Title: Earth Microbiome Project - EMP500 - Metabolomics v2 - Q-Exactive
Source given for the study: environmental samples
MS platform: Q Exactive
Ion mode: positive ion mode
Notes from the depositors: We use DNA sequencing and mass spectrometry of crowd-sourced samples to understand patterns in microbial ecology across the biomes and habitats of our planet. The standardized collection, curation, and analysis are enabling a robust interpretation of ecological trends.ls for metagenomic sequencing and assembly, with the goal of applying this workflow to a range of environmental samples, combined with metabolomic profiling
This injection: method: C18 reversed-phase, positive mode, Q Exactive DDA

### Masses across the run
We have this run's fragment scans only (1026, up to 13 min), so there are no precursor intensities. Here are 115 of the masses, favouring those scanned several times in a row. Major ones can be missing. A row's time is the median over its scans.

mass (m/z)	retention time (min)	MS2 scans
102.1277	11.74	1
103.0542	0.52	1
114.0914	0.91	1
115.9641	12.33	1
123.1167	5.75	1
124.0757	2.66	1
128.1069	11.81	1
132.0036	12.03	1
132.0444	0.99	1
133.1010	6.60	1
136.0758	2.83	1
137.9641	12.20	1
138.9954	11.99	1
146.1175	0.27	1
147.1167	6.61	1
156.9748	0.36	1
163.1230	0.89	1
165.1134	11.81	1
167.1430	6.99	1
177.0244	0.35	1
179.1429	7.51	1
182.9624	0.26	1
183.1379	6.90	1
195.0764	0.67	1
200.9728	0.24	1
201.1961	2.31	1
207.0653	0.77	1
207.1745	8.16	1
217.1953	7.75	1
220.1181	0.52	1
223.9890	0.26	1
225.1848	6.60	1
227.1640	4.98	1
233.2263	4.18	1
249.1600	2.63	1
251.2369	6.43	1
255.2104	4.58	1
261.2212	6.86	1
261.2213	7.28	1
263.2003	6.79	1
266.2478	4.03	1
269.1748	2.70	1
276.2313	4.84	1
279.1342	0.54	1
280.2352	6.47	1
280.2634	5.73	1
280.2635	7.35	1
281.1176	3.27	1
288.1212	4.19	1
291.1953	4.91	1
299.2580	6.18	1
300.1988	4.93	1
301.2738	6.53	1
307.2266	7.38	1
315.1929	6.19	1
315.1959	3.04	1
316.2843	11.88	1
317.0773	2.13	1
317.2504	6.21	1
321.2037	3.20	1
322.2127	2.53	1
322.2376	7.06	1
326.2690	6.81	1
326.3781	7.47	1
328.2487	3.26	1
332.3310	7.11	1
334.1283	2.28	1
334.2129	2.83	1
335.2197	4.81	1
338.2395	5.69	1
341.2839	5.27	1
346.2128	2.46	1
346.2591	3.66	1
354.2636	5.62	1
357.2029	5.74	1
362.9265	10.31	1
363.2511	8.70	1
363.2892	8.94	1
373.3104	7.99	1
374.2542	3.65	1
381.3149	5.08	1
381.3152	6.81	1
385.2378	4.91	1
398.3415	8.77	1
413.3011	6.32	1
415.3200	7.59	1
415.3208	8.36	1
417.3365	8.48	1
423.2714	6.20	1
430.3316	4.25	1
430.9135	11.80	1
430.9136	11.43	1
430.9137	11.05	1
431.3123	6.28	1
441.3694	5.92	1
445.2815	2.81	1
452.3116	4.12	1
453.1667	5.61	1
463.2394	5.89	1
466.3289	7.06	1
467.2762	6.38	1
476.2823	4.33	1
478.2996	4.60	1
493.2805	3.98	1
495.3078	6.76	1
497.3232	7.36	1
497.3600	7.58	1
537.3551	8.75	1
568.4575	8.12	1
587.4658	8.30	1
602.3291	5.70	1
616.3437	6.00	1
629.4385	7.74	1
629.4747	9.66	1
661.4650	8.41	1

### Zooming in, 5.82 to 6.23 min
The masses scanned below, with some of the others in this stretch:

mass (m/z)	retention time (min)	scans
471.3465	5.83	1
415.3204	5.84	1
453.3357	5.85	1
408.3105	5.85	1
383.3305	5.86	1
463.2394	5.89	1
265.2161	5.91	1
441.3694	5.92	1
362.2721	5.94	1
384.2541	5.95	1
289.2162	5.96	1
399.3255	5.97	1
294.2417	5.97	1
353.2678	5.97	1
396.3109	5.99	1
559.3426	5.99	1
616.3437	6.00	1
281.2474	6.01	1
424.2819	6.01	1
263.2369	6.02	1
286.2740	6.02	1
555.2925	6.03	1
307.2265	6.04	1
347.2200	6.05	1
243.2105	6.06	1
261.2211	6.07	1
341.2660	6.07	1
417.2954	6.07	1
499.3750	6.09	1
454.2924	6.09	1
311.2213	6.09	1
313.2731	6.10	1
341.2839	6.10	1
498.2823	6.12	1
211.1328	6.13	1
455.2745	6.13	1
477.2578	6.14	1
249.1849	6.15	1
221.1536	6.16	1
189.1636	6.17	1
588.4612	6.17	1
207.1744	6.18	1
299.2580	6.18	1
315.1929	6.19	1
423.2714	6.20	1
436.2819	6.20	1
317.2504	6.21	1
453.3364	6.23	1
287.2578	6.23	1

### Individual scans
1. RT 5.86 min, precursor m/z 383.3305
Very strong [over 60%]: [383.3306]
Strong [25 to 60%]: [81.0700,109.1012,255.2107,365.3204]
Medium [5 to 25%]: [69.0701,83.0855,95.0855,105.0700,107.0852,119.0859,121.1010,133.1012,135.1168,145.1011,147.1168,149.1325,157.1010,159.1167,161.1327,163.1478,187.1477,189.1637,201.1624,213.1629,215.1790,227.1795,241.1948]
The ion is C27H43O+.
Ranked candidates: CC(C)=CCCC(C)C1CCC2C3C(O)CC4CC(O)CCC4(C)C3CC(O)C12C as [M+H-2H2O]+ (6%); 7-dehydrodesmosterol, CC(C)=CCCC(C)C1CCC2C3=CC=C4CC(O)CCC4(C)C3CCC21C as [M+H]+ (4%); not listed (90%)
Peaks: 69.0701 = C5H9+; 81.0700 = C6H9+; 83.0855 = C6H11+; 95.0855 = C7H11+; 105.0700 = C8H9+; 107.0852 = C8H11+; 109.1012 = C8H13+; 119.0859 = C9H11+; 133.1012 = C10H13+; 135.1168 = C10H15+; 145.1011 = C11H13+; 147.1168 = C11H15+; 149.1325 = C11H17+; 157.1010 = C12H13+; 159.1167 = C12H15+; 161.1327 = C12H17+; 163.1478 = C12H19+; 187.1477 = C14H19+ (loss of C13H24O); 189.1637 = C14H21+ (loss of C13H22O); 213.1629 = C16H21+ (loss of C11H22O); 215.1790 = C16H23+ (loss of C11H20O); 227.1795 = C17H23+ (loss of C10H20O); 241.1948 = C18H25+ (loss of C9H18O); 255.2107 = C19H27+ (loss of C8H16O); 365.3204 = C27H41+ (loss of H2O); 383.3306 = precursor

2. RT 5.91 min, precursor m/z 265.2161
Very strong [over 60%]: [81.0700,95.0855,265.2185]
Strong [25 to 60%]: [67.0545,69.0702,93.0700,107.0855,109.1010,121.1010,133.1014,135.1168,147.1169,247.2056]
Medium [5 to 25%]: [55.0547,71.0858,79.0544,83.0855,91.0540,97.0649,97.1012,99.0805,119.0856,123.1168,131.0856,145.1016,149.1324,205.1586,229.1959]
The ion is C17H29O2+. Class: Fatty Acyls.
Peaks: 55.0547 = C4H7+; 67.0545 = C5H7+ (loss of C12H22O2); 69.0702 = C5H9+ (loss of C12H20O2); 71.0858 = C5H11+ (loss of C12H18O2); 79.0544 = C6H7+ (loss of C11H22O2); 81.0700 = C6H9+ (loss of C11H20O2); 83.0855 = C6H11+ (loss of C11H18O2); 91.0540 = C7H7+ (loss of C10H22O2); 93.0700 = C7H9+ (loss of C10H20O2); 95.0855 = C7H11+ (loss of C10H18O2); 97.0649 = C6H9O+ (loss of C11H20O); 97.1012 = C7H13+ (loss of C10H16O2); 99.0805 = C6H11O+ (loss of C11H18O); 107.0855 = C8H11+ (loss of C9H18O2); 109.1010 = C8H13+ (loss of C9H16O2); 119.0856 = C9H11+ (loss of C8H18O2); 123.1168 = C9H15+ (loss of C8H14O2); 131.0856 = C10H11+; 133.1014 = C10H13+ (loss of C7H16O2); 135.1168 = C10H15+ (loss of C7H14O2); 145.1016 = C11H13+; 147.1169 = C11H15+ (loss of C6H14O2); 149.1324 = C11H17+ (loss of C6H12O2); 205.1586 = C14H21O+ (loss of C3H8O); 229.1959 = C17H25+ (loss of 2 H2O); 247.2056 = C17H27O+ (loss of H2O); 265.2185 = precursor

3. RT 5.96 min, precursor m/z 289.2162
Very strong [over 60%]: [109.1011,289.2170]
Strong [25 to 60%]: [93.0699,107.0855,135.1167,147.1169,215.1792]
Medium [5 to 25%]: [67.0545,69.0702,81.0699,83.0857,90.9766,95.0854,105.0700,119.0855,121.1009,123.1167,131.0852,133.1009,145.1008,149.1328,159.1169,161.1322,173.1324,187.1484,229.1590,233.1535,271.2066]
The ion is C19H29O2+.
Peaks: 67.0545 = C5H7+; 69.0702 = C5H9+; 81.0699 = C6H9+; 83.0857 = C6H11+; 93.0699 = C7H9+ (loss of C12H20O2); 95.0854 = C7H11+ (loss of C12H18O2); 105.0700 = C8H9+ (loss of C11H20O2); 107.0855 = C8H11+ (loss of C11H18O2); 109.1011 = C8H13+ (loss of C11H16O2); 119.0855 = C9H11+ (loss of C10H18O2); 123.1167 = C9H15+ (loss of C10H14O2); 131.0852 = C10H11+ (loss of C9H18O2); 133.1009 = C10H13+ (loss of C9H16O2); 135.1167 = C10H15+ (loss of C9H14O2); 145.1008 = C11H13+ (loss of C8H16O2); 147.1169 = C11H15+ (loss of C8H14O2); 149.1328 = C11H17+ (loss of C8H12O2); 159.1169 = C12H15+ (loss of C7H14O2); 161.1322 = C12H17+ (loss of C7H12O2); 173.1324 = C13H17+ (loss of C6H12O2); 187.1484 = C14H19+ (loss of C5H10O2); 215.1792 = C16H23+ (loss of C3H6O2); 229.1590 = C16H21O+ (loss of C3H8O); 233.1535 = C15H21O2+ (loss of C4H8); 271.2066 = C19H27O+ (loss of H2O); 289.2170 = precursor

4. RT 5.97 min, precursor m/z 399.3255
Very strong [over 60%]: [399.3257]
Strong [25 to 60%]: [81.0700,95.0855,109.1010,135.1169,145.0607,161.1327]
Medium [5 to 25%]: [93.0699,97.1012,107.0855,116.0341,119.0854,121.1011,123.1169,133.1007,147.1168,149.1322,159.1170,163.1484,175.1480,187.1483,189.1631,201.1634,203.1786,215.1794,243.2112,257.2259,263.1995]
Ion C27H43O2+, likely [M+H-2H2O]+ of C27H46O4; structure open. Class: Steroids and steroid derivatives.
Ranked candidates: 3beta,7beta-Dihydroxy-5beta-cholestan-26-oic acid, CC(CCCC(C)C1CCC2C3C(O)CC4CC(O)CCC4(C)C3CCC12C)C(=O)O as [M+H-2H2O]+ (21%); 3-hydroxy-5-cholestenoic acid, CC(CCCC(C)C1CCC2C3CC=C4CC(O)CCC4(C)C3CCC12C)C(=O)O as [M+H-H2O]+ (20%); not listed (59%)
Peaks: 81.0700 = C6H9+; 93.0699 = C7H9+; 95.0855 = C7H11+; 97.1012 = C7H13+; 107.0855 = C8H11+; 109.1010 = C8H13+; 119.0854 = C9H11+; 123.1169 = C9H15+; 133.1007 = C10H13+; 135.1169 = C10H15+; 147.1168 = C11H15+; 149.1322 = C11H17+; 159.1170 = C12H15+; 161.1327 = C12H17+; 163.1484 = C12H19+; 175.1480 = C13H19+; 187.1483 = C14H19+; 189.1631 = C14H21+; 201.1634 = C15H21+ (loss of C12H22O2); 203.1786 = C15H23+ (loss of C12H20O2); 215.1794 = C16H23+ (loss of C11H20O2); 243.2112 = C18H27+ (loss of C9H16O2); 257.2259 = C19H29+ (loss of C8H14O2); 399.3257 = precursor

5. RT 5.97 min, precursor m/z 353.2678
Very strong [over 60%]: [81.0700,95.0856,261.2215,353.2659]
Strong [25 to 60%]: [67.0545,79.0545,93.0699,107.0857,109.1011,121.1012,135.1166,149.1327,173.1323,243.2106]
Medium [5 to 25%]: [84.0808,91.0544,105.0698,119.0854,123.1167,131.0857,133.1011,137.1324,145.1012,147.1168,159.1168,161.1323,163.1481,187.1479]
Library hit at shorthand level: MG 18:3 | C21H36O4 | [M+H]+.
Peaks: 67.0545 = C5H7+; 79.0545 = C6H7+; 81.0700 = C6H9+; 91.0544 = C7H7+; 93.0699 = C7H9+; 95.0856 = C7H11+; 105.0698 = C8H9+; 107.0857 = C8H11+; 109.1011 = C8H13+; 119.0854 = C9H11+; 123.1167 = C9H15+; 131.0857 = C10H11+; 133.1011 = C10H13+; 135.1166 = C10H15+; 137.1324 = C10H17+; 145.1012 = C11H13+; 147.1168 = C11H15+; 149.1327 = C11H17+; 159.1168 = C12H15+; 161.1323 = C12H17+ (loss of C9H20O4); 163.1481 = C12H19+ (loss of C9H18O4); 173.1323 = C13H17+; 187.1479 = C14H19+; 243.2106 = C18H27+; 261.2215 = C18H29O+ (loss of C3H8O3); 353.2659 = precursor

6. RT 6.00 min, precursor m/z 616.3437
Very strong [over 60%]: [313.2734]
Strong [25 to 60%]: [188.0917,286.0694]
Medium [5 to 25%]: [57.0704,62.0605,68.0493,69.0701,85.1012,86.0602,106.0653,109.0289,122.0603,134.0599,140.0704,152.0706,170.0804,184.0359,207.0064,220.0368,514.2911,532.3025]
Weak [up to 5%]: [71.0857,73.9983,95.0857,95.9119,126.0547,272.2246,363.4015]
Ion C27H55NO12P+, likely [M+H]+ of C27H54NO12P; structure open.
Peaks: 57.0704 = C4H9+; 62.0605 = C2H8NO+; 68.0493 = C4H6N+; 69.0701 = C5H9+; 71.0857 = C5H11+; 85.1012 = C6H13+; 86.0602 = C4H8NO+; 95.0857 = C7H11+; 106.0653 = C7H8N+; 109.0289 = C6H5O2+; 122.0603 = C7H8NO+; 126.0547 = C6H8NO2+; 134.0599 = C8H8NO+; 140.0704 = C7H10NO2+; 152.0706 = C8H10NO2+; 170.0804 = C8H12NO3+; 184.0359 = C4H11NO5P+; 188.0917 = C8H14NO4+; 220.0368 = C7H11NO5P+; 286.0694 = C8H17NO8P+; 313.2734 = C19H37O3+; 514.2911 = C26H45NO7P+; 532.3025 = C26H47NO8P+

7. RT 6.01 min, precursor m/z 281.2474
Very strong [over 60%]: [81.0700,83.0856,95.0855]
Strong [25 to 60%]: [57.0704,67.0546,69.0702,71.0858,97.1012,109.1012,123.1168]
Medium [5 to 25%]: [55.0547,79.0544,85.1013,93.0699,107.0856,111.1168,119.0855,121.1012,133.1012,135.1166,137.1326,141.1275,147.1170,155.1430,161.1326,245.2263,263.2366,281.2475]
The ion is C18H33O2+. Class: Fatty Acyls.
Peaks: 55.0547 = C4H7+; 57.0704 = C4H9+; 67.0546 = C5H7+; 69.0702 = C5H9+; 71.0858 = C5H11+; 79.0544 = C6H7+; 81.0700 = C6H9+; 83.0856 = C6H11+ (loss of C12H22O2); 85.1013 = C6H13+ (loss of C12H20O2); 93.0699 = C7H9+ (loss of C11H24O2); 95.0855 = C7H11+ (loss of C11H22O2); 97.1012 = C7H13+ (loss of C11H20O2); 107.0856 = C8H11+ (loss of C10H22O2); 109.1012 = C8H13+ (loss of C10H20O2); 111.1168 = C8H15+ (loss of C10H18O2); 119.0855 = C9H11+; 123.1168 = C9H15+ (loss of C9H18O2); 133.1012 = C10H13+; 135.1166 = C10H15+ (loss of C8H18O2); 137.1326 = C10H17+ (loss of C8H16O2); 141.1275 = C9H17O+ (loss of C9H16O); 147.1170 = C11H15+; 155.1430 = C10H19O+ (loss of C8H14O); 245.2263 = C18H29+ (loss of 2 H2O); 263.2366 = C18H31O+ (loss of H2O); 281.2475 = precursor

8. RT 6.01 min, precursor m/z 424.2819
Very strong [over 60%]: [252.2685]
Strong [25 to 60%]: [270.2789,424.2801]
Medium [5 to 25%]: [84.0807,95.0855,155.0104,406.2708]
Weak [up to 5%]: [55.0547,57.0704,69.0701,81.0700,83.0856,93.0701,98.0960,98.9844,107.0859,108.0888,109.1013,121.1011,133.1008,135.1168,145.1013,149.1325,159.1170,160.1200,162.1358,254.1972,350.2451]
Level 3: related to LPE O-16:1, with -CH2 (-14.0157 Da). That gives C20H42NO6P ([M+H]+). Reads as one CH2 fewer (demethylated form or lower homolog). The link is tentative.
Peaks: 69.0701 = C5H9+; 81.0700 = C6H9+; 83.0856 = C6H11+; 84.0807 = C5H10N+; 95.0855 = C7H11+; 98.0960 = C6H12N+; 98.9844 = H4O4P+; 155.0104 = C3H8O5P+; 252.2685 = C17H34N+ (loss of C3H9O6P); 270.2789 = C17H36NO+ (loss of C3H7O5P); 350.2451 = C17H37NO4P+ (loss of C3H6O2); 406.2708 = C20H41NO5P+ (loss of H2O); 424.2801 = precursor

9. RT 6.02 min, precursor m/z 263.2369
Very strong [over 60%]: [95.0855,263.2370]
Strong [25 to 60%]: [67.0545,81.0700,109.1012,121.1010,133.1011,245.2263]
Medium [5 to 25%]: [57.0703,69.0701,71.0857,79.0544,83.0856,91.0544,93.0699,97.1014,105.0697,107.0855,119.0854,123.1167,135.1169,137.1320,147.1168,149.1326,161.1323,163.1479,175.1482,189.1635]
The ion is C18H31O+. Class: Fatty Acyls.
Peaks: 57.0703 = C4H9+; 67.0545 = C5H7+ (loss of C13H24O); 69.0701 = C5H9+ (loss of C13H22O); 71.0857 = C5H11+ (loss of C13H20O); 79.0544 = C6H7+ (loss of C12H24O); 81.0700 = C6H9+ (loss of C12H22O); 83.0856 = C6H11+ (loss of C12H20O); 91.0544 = C7H7+ (loss of C11H24O); 93.0699 = C7H9+ (loss of C11H22O); 95.0855 = C7H11+ (loss of C11H20O); 97.1014 = C7H13+ (loss of C11H18O); 105.0697 = C8H9+ (loss of C10H22O); 107.0855 = C8H11+ (loss of C10H20O); 109.1012 = C8H13+ (loss of C10H18O); 119.0854 = C9H11+ (loss of C9H20O); 123.1167 = C9H15+ (loss of C9H16O); 133.1011 = C10H13+ (loss of C8H18O); 135.1169 = C10H15+ (loss of C8H16O); 137.1320 = C10H17+ (loss of C8H14O); 147.1168 = C11H15+ (loss of C7H16O); 149.1326 = C11H17+ (loss of C7H14O); 161.1323 = C12H17+ (loss of C6H14O); 163.1479 = C12H19+ (loss of C6H12O); 175.1482 = C13H19+ (loss of C5H12O); 189.1635 = C14H21+ (loss of C4H10O); 245.2263 = C18H29+ (loss of H2O); 263.2370 = precursor

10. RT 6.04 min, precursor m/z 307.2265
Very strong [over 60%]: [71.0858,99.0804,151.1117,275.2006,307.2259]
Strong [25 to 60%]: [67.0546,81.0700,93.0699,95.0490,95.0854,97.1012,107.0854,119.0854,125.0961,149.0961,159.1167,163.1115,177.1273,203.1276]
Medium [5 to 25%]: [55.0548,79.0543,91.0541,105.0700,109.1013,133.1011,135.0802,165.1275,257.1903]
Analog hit: FA 18:3;O2 | [M+H-H2O]+ | delta +14.0157 | +CH2. Ion formula C19H31O3+. Likely change: one more CH2 (methylated form or homolog). The scaffold is a hypothesis.
Peaks: 55.0548 = C4H7+; 67.0546 = C5H7+; 71.0858 = C5H11+; 79.0543 = C6H7+; 81.0700 = C6H9+; 91.0541 = C7H7+; 93.0699 = C7H9+; 95.0490 = C6H7O+; 95.0854 = C7H11+; 97.1012 = C7H13+; 99.0804 = C6H11O+; 105.0700 = C8H9+; 107.0854 = C8H11+; 109.1013 = C8H13+ (loss of C11H18O3); 119.0854 = C9H11+ (loss of C10H20O3); 125.0961 = C8H13O+ (loss of C11H18O2); 133.1011 = C10H13+ (loss of C9H18O3); 135.0802 = C9H11O+ (loss of C10H20O2); 149.0961 = C10H13O+ (loss of C9H18O2); 151.1117 = C10H15O+ (loss of C9H16O2); 159.1167 = C12H15+ (loss of C7H16O3); 163.1115 = C11H15O+ (loss of C8H16O2); 165.1275 = C11H17O+ (loss of C8H14O2); 177.1273 = C12H17O+ (loss of C7H14O2); 275.2006 = C18H27O2+ (loss of CH4O); 307.2259 = precursor

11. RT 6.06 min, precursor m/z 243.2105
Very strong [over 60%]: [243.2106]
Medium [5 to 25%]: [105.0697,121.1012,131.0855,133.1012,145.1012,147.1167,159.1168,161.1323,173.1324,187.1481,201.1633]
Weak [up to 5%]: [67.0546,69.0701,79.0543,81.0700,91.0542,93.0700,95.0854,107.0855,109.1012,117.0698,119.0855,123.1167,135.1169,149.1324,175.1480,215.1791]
The ion is C18H27+.
Peaks: 67.0546 = C5H7+ (loss of C13H20); 69.0701 = C5H9+ (loss of C13H18); 79.0543 = C6H7+ (loss of C12H20); 81.0700 = C6H9+ (loss of C12H18); 91.0542 = C7H7+ (loss of C11H20); 93.0700 = C7H9+ (loss of C11H18); 95.0854 = C7H11+ (loss of C11H16); 105.0697 = C8H9+ (loss of C10H18); 107.0855 = C8H11+ (loss of C10H16); 109.1012 = C8H13+ (loss of C10H14); 117.0698 = C9H9+ (loss of C9H18); 119.0855 = C9H11+ (loss of C9H16); 123.1167 = C9H15+ (loss of C9H12); 131.0855 = C10H11+ (loss of C8H16); 133.1012 = C10H13+ (loss of C8H14); 135.1169 = C10H15+ (loss of C8H12); 145.1012 = C11H13+ (loss of C7H14); 147.1167 = C11H15+ (loss of C7H12); 149.1324 = C11H17+ (loss of C7H10); 159.1168 = C12H15+ (loss of C6H12); 161.1323 = C12H17+ (loss of C6H10); 173.1324 = C13H17+ (loss of C5H10); 175.1480 = C13H19+ (loss of C5H8); 187.1481 = C14H19+ (loss of C4H8); 201.1633 = C15H21+ (loss of C3H6); 215.1791 = C16H23+ (loss of C2H4); 243.2106 = precursor

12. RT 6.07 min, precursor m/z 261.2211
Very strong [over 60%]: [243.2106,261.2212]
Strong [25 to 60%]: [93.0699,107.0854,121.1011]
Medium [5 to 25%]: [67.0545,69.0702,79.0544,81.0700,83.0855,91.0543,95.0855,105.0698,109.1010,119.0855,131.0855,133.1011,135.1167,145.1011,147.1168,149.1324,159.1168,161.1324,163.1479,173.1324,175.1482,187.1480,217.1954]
A weak lead: FA 18:3, C18H30O2, [M+H-H2O]+.
Peaks: 67.0545 = C5H7+ (loss of C13H22O); 69.0702 = C5H9+ (loss of C13H20O); 79.0544 = C6H7+ (loss of C12H22O); 81.0700 = C6H9+ (loss of C12H20O); 83.0855 = C6H11+ (loss of C12H18O); 91.0543 = C7H7+ (loss of C11H22O); 93.0699 = C7H9+ (loss of C11H20O); 95.0855 = C7H11+ (loss of C11H18O); 105.0698 = C8H9+ (loss of C10H20O); 107.0854 = C8H11+ (loss of C10H18O); 109.1010 = C8H13+ (loss of C10H16O); 119.0855 = C9H11+ (loss of C9H18O); 131.0855 = C10H11+ (loss of C8H18O); 133.1011 = C10H13+ (loss of C8H16O); 135.1167 = C10H15+ (loss of C8H14O); 145.1011 = C11H13+ (loss of C7H16O); 147.1168 = C11H15+ (loss of C7H14O); 149.1324 = C11H17+ (loss of C7H12O); 159.1168 = C12H15+ (loss of C6H14O); 161.1324 = C12H17+ (loss of C6H12O); 163.1479 = C12H19+ (loss of C6H10O); 173.1324 = C13H17+ (loss of C5H12O); 175.1482 = C13H19+ (loss of C5H10O); 187.1480 = C14H19+ (loss of C4H10O); 217.1954 = C16H25+ (loss of C2H4O); 243.2106 = C18H27+ (loss of H2O); 261.2212 = precursor

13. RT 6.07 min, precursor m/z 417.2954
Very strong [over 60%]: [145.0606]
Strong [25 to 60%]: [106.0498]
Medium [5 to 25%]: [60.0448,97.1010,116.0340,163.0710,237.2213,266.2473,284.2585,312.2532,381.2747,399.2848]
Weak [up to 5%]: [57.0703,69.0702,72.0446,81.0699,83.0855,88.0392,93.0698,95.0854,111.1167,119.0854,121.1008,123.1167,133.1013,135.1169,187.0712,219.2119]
Ion C21H41N2O6+, likely [M+H]+ of C21H40N2O6; structure open. Class: Carboxylic acids and derivatives.
Ranked candidates for C21H40N2O6 [M+H]+: CCCCCCCCCCCCCC(O)CC(=O)NCC(=O)NC(CO)C(=O)O (in silico) (15%); CC(C)CCCCCCCCCCC(O)CC(=O)NCC(=O)NC(CO)C(=O)O (in silico) (6%); not listed (79%)
Peaks: 60.0448 = C2H6NO+; 83.0855 = C6H11+; 97.1010 = C7H13+; 106.0498 = C3H8NO3+; 116.0340 = C4H6NO3+; 145.0606 = C5H9N2O3+; 163.0710 = C5H11N2O4+; 187.0712 = C7H11N2O4+; 237.2213 = C16H29O+ (loss of C5H12N2O5); 266.2473 = C17H32NO+ (loss of C4H9NO5); 284.2585 = C17H34NO2+ (loss of C4H7NO4); 312.2532 = C18H34NO3+ (loss of C3H7NO3); 381.2747 = C21H37N2O4+ (loss of 2 H2O); 399.2848 = C21H39N2O5+ (loss of H2O)

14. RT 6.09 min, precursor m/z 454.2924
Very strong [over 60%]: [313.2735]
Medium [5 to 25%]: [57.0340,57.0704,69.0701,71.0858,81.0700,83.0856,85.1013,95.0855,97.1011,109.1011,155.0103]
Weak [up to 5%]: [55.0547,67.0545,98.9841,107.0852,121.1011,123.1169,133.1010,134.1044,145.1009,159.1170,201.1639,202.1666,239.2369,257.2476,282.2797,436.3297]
Fragments are those of a lysophosphatidylethanolamine. Mass fits LPE 16:0, C21H44NO7P, as [M+H]+.
Peaks: 57.0340 = C3H5O+; 57.0704 = C4H9+; 69.0701 = C5H9+; 71.0858 = C5H11+; 81.0700 = C6H9+; 83.0856 = C6H11+; 85.1013 = C6H13+; 95.0855 = C7H11+; 97.1011 = C7H13+; 98.9841 = H4O4P+; 109.1011 = C8H13+; 123.1169 = C9H15+; 155.0103 = C3H8O5P+; 313.2735 = C19H37O3+ (loss of C2H8NO4P)

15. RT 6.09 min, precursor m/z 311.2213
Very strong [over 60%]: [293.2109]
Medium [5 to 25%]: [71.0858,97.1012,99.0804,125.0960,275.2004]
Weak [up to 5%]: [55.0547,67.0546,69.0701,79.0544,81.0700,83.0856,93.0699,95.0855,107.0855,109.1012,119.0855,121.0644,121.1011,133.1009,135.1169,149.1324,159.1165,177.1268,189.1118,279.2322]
The ion is C18H31O4+.
Peaks: 67.0546 = C5H7+; 71.0858 = C5H11+; 81.0700 = C6H9+; 83.0856 = C6H11+; 97.1012 = C7H13+; 99.0804 = C6H11O+; 107.0855 = C8H11+; 125.0960 = C8H13O+ (loss of C10H18O3); 275.2004 = C18H27O2+ (loss of 2 H2O); 293.2109 = C18H29O3+ (loss of H2O)

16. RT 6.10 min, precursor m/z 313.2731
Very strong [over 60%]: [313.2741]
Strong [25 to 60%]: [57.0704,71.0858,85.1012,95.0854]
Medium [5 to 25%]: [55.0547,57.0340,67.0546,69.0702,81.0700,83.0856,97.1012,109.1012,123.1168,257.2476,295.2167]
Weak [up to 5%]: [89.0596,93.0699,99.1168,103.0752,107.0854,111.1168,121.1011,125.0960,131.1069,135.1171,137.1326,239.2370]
The ion is C19H37O3+. Class: Glycerolipids. May be an in-source fragment.
Peaks: 55.0547 = C4H7+; 57.0340 = C3H5O+; 57.0704 = C4H9+; 67.0546 = C5H7+; 69.0702 = C5H9+; 71.0858 = C5H11+; 81.0700 = C6H9+; 83.0856 = C6H11+; 85.1012 = C6H13+; 95.0854 = C7H11+; 97.1012 = C7H13+; 103.0752 = C5H11O2+; 107.0854 = C8H11+; 109.1012 = C8H13+; 111.1168 = C8H15+; 123.1168 = C9H15+ (loss of C10H22O3); 137.1326 = C10H17+ (loss of C9H20O3); 239.2370 = C16H31O+ (loss of C3H6O2); 257.2476 = C16H33O2+ (loss of C3H4O); 313.2741 = precursor

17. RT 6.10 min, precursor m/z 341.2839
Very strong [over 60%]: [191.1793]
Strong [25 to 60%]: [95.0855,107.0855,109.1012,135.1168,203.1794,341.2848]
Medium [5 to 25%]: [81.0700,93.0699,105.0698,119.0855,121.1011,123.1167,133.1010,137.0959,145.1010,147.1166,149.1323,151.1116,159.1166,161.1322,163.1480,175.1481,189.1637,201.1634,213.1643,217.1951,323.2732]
The ion is C24H37O+.
Peaks: 81.0700 = C6H9+; 93.0699 = C7H9+; 95.0855 = C7H11+; 105.0698 = C8H9+; 107.0855 = C8H11+; 109.1012 = C8H13+; 119.0855 = C9H11+; 123.1167 = C9H15+; 133.1010 = C10H13+; 135.1168 = C10H15+; 137.0959 = C9H13O+; 145.1010 = C11H13+ (loss of C13H24O); 147.1166 = C11H15+ (loss of C13H22O); 149.1323 = C11H17+ (loss of C13H20O); 151.1116 = C10H15O+ (loss of C14H22); 159.1166 = C12H15+ (loss of C12H22O); 161.1322 = C12H17+ (loss of C12H20O); 163.1480 = C12H19+ (loss of C12H18O); 175.1481 = C13H19+ (loss of C11H18O); 189.1637 = C14H21+ (loss of C10H16O); 191.1793 = C14H23+ (loss of C10H14O); 201.1634 = C15H21+ (loss of C9H16O); 203.1794 = C15H23+ (loss of C9H14O); 213.1643 = C16H21+ (loss of C8H16O); 217.1951 = C16H25+ (loss of C8H12O); 323.2732 = C24H35+ (loss of H2O); 341.2848 = precursor

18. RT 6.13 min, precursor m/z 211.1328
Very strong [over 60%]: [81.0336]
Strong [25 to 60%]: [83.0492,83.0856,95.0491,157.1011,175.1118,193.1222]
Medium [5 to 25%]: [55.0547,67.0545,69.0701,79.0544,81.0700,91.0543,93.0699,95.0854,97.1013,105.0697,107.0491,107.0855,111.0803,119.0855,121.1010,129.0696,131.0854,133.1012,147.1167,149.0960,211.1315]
The ion is C12H19O3+.
Peaks: 55.0547 = C4H7+ (loss of C8H12O3); 67.0545 = C5H7+ (loss of C7H12O3); 69.0701 = C5H9+ (loss of C7H10O3); 79.0544 = C6H7+ (loss of C6H12O3); 81.0336 = C5H5O+ (loss of C7H14O2); 81.0700 = C6H9+ (loss of C6H10O3); 83.0492 = C5H7O+ (loss of C7H12O2); 83.0856 = C6H11+ (loss of C6H8O3); 91.0543 = C7H7+ (loss of C5H12O3); 93.0699 = C7H9+ (loss of C5H10O3); 95.0491 = C6H7O+ (loss of C6H12O2); 95.0854 = C7H11+ (loss of C5H8O3); 97.1013 = C7H13+ (loss of C5H6O3); 105.0697 = C8H9+ (loss of C4H10O3); 107.0491 = C7H7O+ (loss of C5H12O2); 107.0855 = C8H11+ (loss of C4H8O3); 111.0803 = C7H11O+ (loss of C5H8O2); 119.0855 = C9H11+ (loss of C3H8O3); 129.0696 = C10H9+; 131.0854 = C10H11+; 133.1012 = C10H13+ (loss of C2H6O3); 147.1167 = C11H15+ (loss of CH2O2 + H2O); 149.0960 = C10H13O+ (loss of C2H6O2); 157.1011 = C12H13+ (loss of 3 H2O); 175.1118 = C12H15O+ (loss of 2 H2O); 193.1222 = C12H17O2+ (loss of H2O); 211.1315 = precursor

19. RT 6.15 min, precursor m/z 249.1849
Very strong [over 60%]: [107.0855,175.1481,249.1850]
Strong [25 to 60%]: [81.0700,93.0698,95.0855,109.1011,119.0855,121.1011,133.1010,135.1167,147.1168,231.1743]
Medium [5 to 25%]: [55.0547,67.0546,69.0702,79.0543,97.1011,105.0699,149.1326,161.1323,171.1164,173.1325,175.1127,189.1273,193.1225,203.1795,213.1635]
The ion is C16H25O2+.
Peaks: 55.0547 = C4H7+ (loss of C12H18O2); 67.0546 = C5H7+ (loss of C11H18O2); 69.0702 = C5H9+ (loss of C11H16O2); 79.0543 = C6H7+ (loss of C10H18O2); 81.0700 = C6H9+ (loss of C10H16O2); 93.0698 = C7H9+ (loss of C9H16O2); 95.0855 = C7H11+ (loss of C9H14O2); 97.1011 = C7H13+ (loss of C9H12O2); 105.0699 = C8H9+ (loss of C8H16O2); 107.0855 = C8H11+ (loss of C8H14O2); 109.1011 = C8H13+ (loss of C8H12O2); 119.0855 = C9H11+ (loss of C7H14O2); 133.1010 = C10H13+ (loss of C6H12O2); 135.1167 = C10H15+ (loss of C6H10O2); 147.1168 = C11H15+ (loss of C5H10O2); 149.1326 = C11H17+ (loss of C5H8O2); 161.1323 = C12H17+ (loss of C4H8O2); 171.1164 = C13H15+; 173.1325 = C13H17+ (loss of C3H8O2); 175.1127 = C12H15O+ (loss of C4H10O); 175.1481 = C13H19+ (loss of C3H6O2); 189.1273 = C13H17O+ (loss of C3H8O); 193.1225 = C12H17O2+ (loss of C4H8); 203.1795 = C15H23+ (loss of CH2O2); 213.1635 = C16H21+ (loss of 2 H2O); 231.1743 = C16H23O+ (loss of H2O); 249.1850 = precursor

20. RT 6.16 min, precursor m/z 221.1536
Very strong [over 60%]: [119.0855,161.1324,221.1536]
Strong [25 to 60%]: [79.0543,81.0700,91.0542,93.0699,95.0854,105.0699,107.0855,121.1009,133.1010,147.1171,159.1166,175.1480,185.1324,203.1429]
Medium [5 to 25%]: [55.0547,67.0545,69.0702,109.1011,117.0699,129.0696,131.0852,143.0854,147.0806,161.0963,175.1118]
The ion is C14H21O2+.
Peaks: 55.0547 = C4H7+ (loss of C10H14O2); 67.0545 = C5H7+ (loss of C9H14O2); 69.0702 = C5H9+ (loss of C9H12O2); 79.0543 = C6H7+ (loss of C8H14O2); 81.0700 = C6H9+ (loss of C8H12O2); 91.0542 = C7H7+ (loss of C7H14O2); 93.0699 = C7H9+ (loss of C7H12O2); 95.0854 = C7H11+ (loss of C7H10O2); 105.0699 = C8H9+ (loss of C6H12O2); 107.0855 = C8H11+ (loss of C6H10O2); 109.1011 = C8H13+ (loss of C6H8O2); 117.0699 = C9H9+ (loss of C5H12O2); 119.0855 = C9H11+ (loss of C5H10O2); 131.0852 = C10H11+ (loss of C4H10O2); 133.1010 = C10H13+ (loss of C4H8O2); 143.0854 = C11H11+; 147.0806 = C10H11O+ (loss of C4H10O); 147.1171 = C11H15+ (loss of C3H6O2); 159.1166 = C12H15+ (loss of C2H6O2); 161.0963 = C11H13O+ (loss of C3H8O); 161.1324 = C12H17+ (loss of C2H4O2); 175.1118 = C12H15O+ (loss of C2H6O); 175.1480 = C13H19+ (loss of CH2O2); 185.1324 = C14H17+ (loss of 2 H2O); 203.1429 = C14H19O+ (loss of H2O); 221.1536 = precursor

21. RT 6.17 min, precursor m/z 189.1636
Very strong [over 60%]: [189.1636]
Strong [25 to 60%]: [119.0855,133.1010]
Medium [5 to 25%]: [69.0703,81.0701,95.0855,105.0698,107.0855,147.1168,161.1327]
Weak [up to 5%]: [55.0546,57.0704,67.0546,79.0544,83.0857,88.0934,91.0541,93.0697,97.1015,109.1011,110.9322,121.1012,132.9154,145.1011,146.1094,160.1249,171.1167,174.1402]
The ion is C14H21+.
Peaks: 55.0546 = C4H7+ (loss of C10H14); 67.0546 = C5H7+ (loss of C9H14); 69.0703 = C5H9+ (loss of C9H12); 81.0701 = C6H9+ (loss of C8H12); 83.0857 = C6H11+ (loss of C8H10); 91.0541 = C7H7+ (loss of C7H14); 93.0697 = C7H9+ (loss of C7H12); 95.0855 = C7H11+ (loss of C7H10); 105.0698 = C8H9+ (loss of C6H12); 107.0855 = C8H11+ (loss of C6H10); 109.1011 = C8H13+ (loss of C6H8); 119.0855 = C9H11+ (loss of C5H10); 133.1010 = C10H13+ (loss of C4H8); 145.1011 = C11H13+ (loss of C3H8); 147.1168 = C11H15+ (loss of C3H6); 161.1327 = C12H17+ (loss of C2H4); 189.1636 = precursor

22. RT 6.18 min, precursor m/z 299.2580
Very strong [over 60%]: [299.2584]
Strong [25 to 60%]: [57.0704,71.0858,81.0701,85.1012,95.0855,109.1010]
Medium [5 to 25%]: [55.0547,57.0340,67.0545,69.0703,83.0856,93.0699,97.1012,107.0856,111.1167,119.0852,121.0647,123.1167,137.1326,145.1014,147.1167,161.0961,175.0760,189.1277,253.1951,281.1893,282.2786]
The ion is C18H35O3+.
Peaks: 55.0547 = C4H7+; 57.0340 = C3H5O+; 57.0704 = C4H9+; 67.0545 = C5H7+; 69.0703 = C5H9+; 71.0858 = C5H11+; 81.0701 = C6H9+; 83.0856 = C6H11+; 85.1012 = C6H13+; 93.0699 = C7H9+; 95.0855 = C7H11+; 97.1012 = C7H13+; 107.0856 = C8H11+; 109.1010 = C8H13+ (loss of C10H22O3); 111.1167 = C8H15+ (loss of C10H20O3); 119.0852 = C9H11+; 121.0647 = C8H9O+; 123.1167 = C9H15+ (loss of C9H20O3); 137.1326 = C10H17+ (loss of C8H18O3); 145.1014 = C11H13+; 147.1167 = C11H15+; 299.2584 = precursor

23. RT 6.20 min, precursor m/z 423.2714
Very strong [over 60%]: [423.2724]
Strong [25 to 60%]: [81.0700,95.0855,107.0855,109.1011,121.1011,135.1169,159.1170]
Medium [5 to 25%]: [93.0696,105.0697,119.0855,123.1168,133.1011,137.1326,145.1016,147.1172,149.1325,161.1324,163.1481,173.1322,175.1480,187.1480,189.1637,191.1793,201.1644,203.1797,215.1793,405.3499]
Low-mass fragments fit 173.1322 C13H17+, 163.1481 C12H19+, 161.1324 C12H17+, 159.1170 C12H15+, 149.1325 C11H17+, 147.1172 C11H15+, 145.1016 C11H13+, 137.1326 C10H17+, 135.1169 C10H15+, 133.1011 C10H13+, 123.1168 C9H15+, 119.0855 C9H11+, 109.1011 C8H13+, 107.0855 C8H11+, 105.0697 C8H9+, 95.0855 C7H11+, 93.0696 C7H9+, 81.0700 C6H9+. Ranked ion formulas (unconfirmed): C22H38F3O4+, score 0.24; C22H40NaO6+, score 0.12. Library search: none. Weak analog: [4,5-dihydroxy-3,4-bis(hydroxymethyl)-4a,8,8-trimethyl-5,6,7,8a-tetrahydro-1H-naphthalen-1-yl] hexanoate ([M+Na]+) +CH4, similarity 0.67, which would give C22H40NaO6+.

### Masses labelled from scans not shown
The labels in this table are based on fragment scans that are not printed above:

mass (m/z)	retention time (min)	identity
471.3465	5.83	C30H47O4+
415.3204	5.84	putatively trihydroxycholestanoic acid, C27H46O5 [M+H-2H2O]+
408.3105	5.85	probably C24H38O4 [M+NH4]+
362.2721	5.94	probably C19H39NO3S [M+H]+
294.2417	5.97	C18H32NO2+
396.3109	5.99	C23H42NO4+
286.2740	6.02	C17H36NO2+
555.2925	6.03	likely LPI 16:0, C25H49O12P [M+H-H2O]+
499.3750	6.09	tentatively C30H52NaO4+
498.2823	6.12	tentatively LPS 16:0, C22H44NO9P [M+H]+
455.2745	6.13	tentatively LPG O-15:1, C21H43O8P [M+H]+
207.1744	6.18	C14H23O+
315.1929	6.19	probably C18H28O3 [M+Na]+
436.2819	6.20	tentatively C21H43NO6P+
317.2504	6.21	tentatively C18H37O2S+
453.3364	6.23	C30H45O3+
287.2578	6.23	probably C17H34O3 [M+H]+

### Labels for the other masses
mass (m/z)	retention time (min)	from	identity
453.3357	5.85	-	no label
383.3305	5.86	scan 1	C27H43O+
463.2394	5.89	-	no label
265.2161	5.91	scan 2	C17H29O2+
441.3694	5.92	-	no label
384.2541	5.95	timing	probably [M+Na]+ of the molecule that gives 362.2721 (C19H39NO3S)
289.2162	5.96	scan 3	C19H29O2+
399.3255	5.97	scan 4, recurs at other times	probably C27H46O4 [M+H-2H2O]+ (perhaps background, or a peak's tail)
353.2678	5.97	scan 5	putatively MG 18:3, C21H36O4 [M+H]+
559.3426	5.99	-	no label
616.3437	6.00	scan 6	probably C27H54NO12P [M+H]+
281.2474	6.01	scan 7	C18H33O2+
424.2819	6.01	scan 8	probably C20H42NO6P [M+H]+
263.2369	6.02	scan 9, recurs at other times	C18H31O+ (perhaps background, or a peak's tail)
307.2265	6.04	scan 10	C19H31O3+
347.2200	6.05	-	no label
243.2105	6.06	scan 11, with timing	probably [M+H-2H2O]+ of the molecule that gives 261.2211 (tentatively FA 18:3)
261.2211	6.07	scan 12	tentatively FA 18:3, C18H30O2 [M+H-H2O]+
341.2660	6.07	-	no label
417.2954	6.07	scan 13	probably C21H40N2O6 [M+H]+
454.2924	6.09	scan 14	LPE 16:0, C21H44NO7P [M+H]+
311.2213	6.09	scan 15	C18H31O4+
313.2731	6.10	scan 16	C19H37O3+
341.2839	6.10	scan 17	C24H37O+
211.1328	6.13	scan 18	C12H19O3+
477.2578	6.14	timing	probably [M+Na]+ of the molecule that gives 455.2745 (tentatively LPG O-15:1)
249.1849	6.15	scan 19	C16H25O2+
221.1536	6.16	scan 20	C14H21O2+
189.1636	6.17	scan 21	C14H21+
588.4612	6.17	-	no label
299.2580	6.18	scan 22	C18H35O3+
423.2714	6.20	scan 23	no label

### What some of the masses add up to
- At 5.94 min, 2 masses probably come from one molecule, C19H39NO3S: 362.2721 [M+H]+ and 384.2541 [M+Na]+.
- At 6.07 min, 2 masses probably come from one molecule, tentatively FA 18:3 (C18H30O2): 261.2211 [M+H-H2O]+ and 243.2105 [M+H-2H2O]+.
- At 6.13 min, 2 masses probably come from one molecule, tentatively LPG O-15:1 (C21H43O8P): 455.2745 [M+H]+ and 477.2578 [M+Na]+.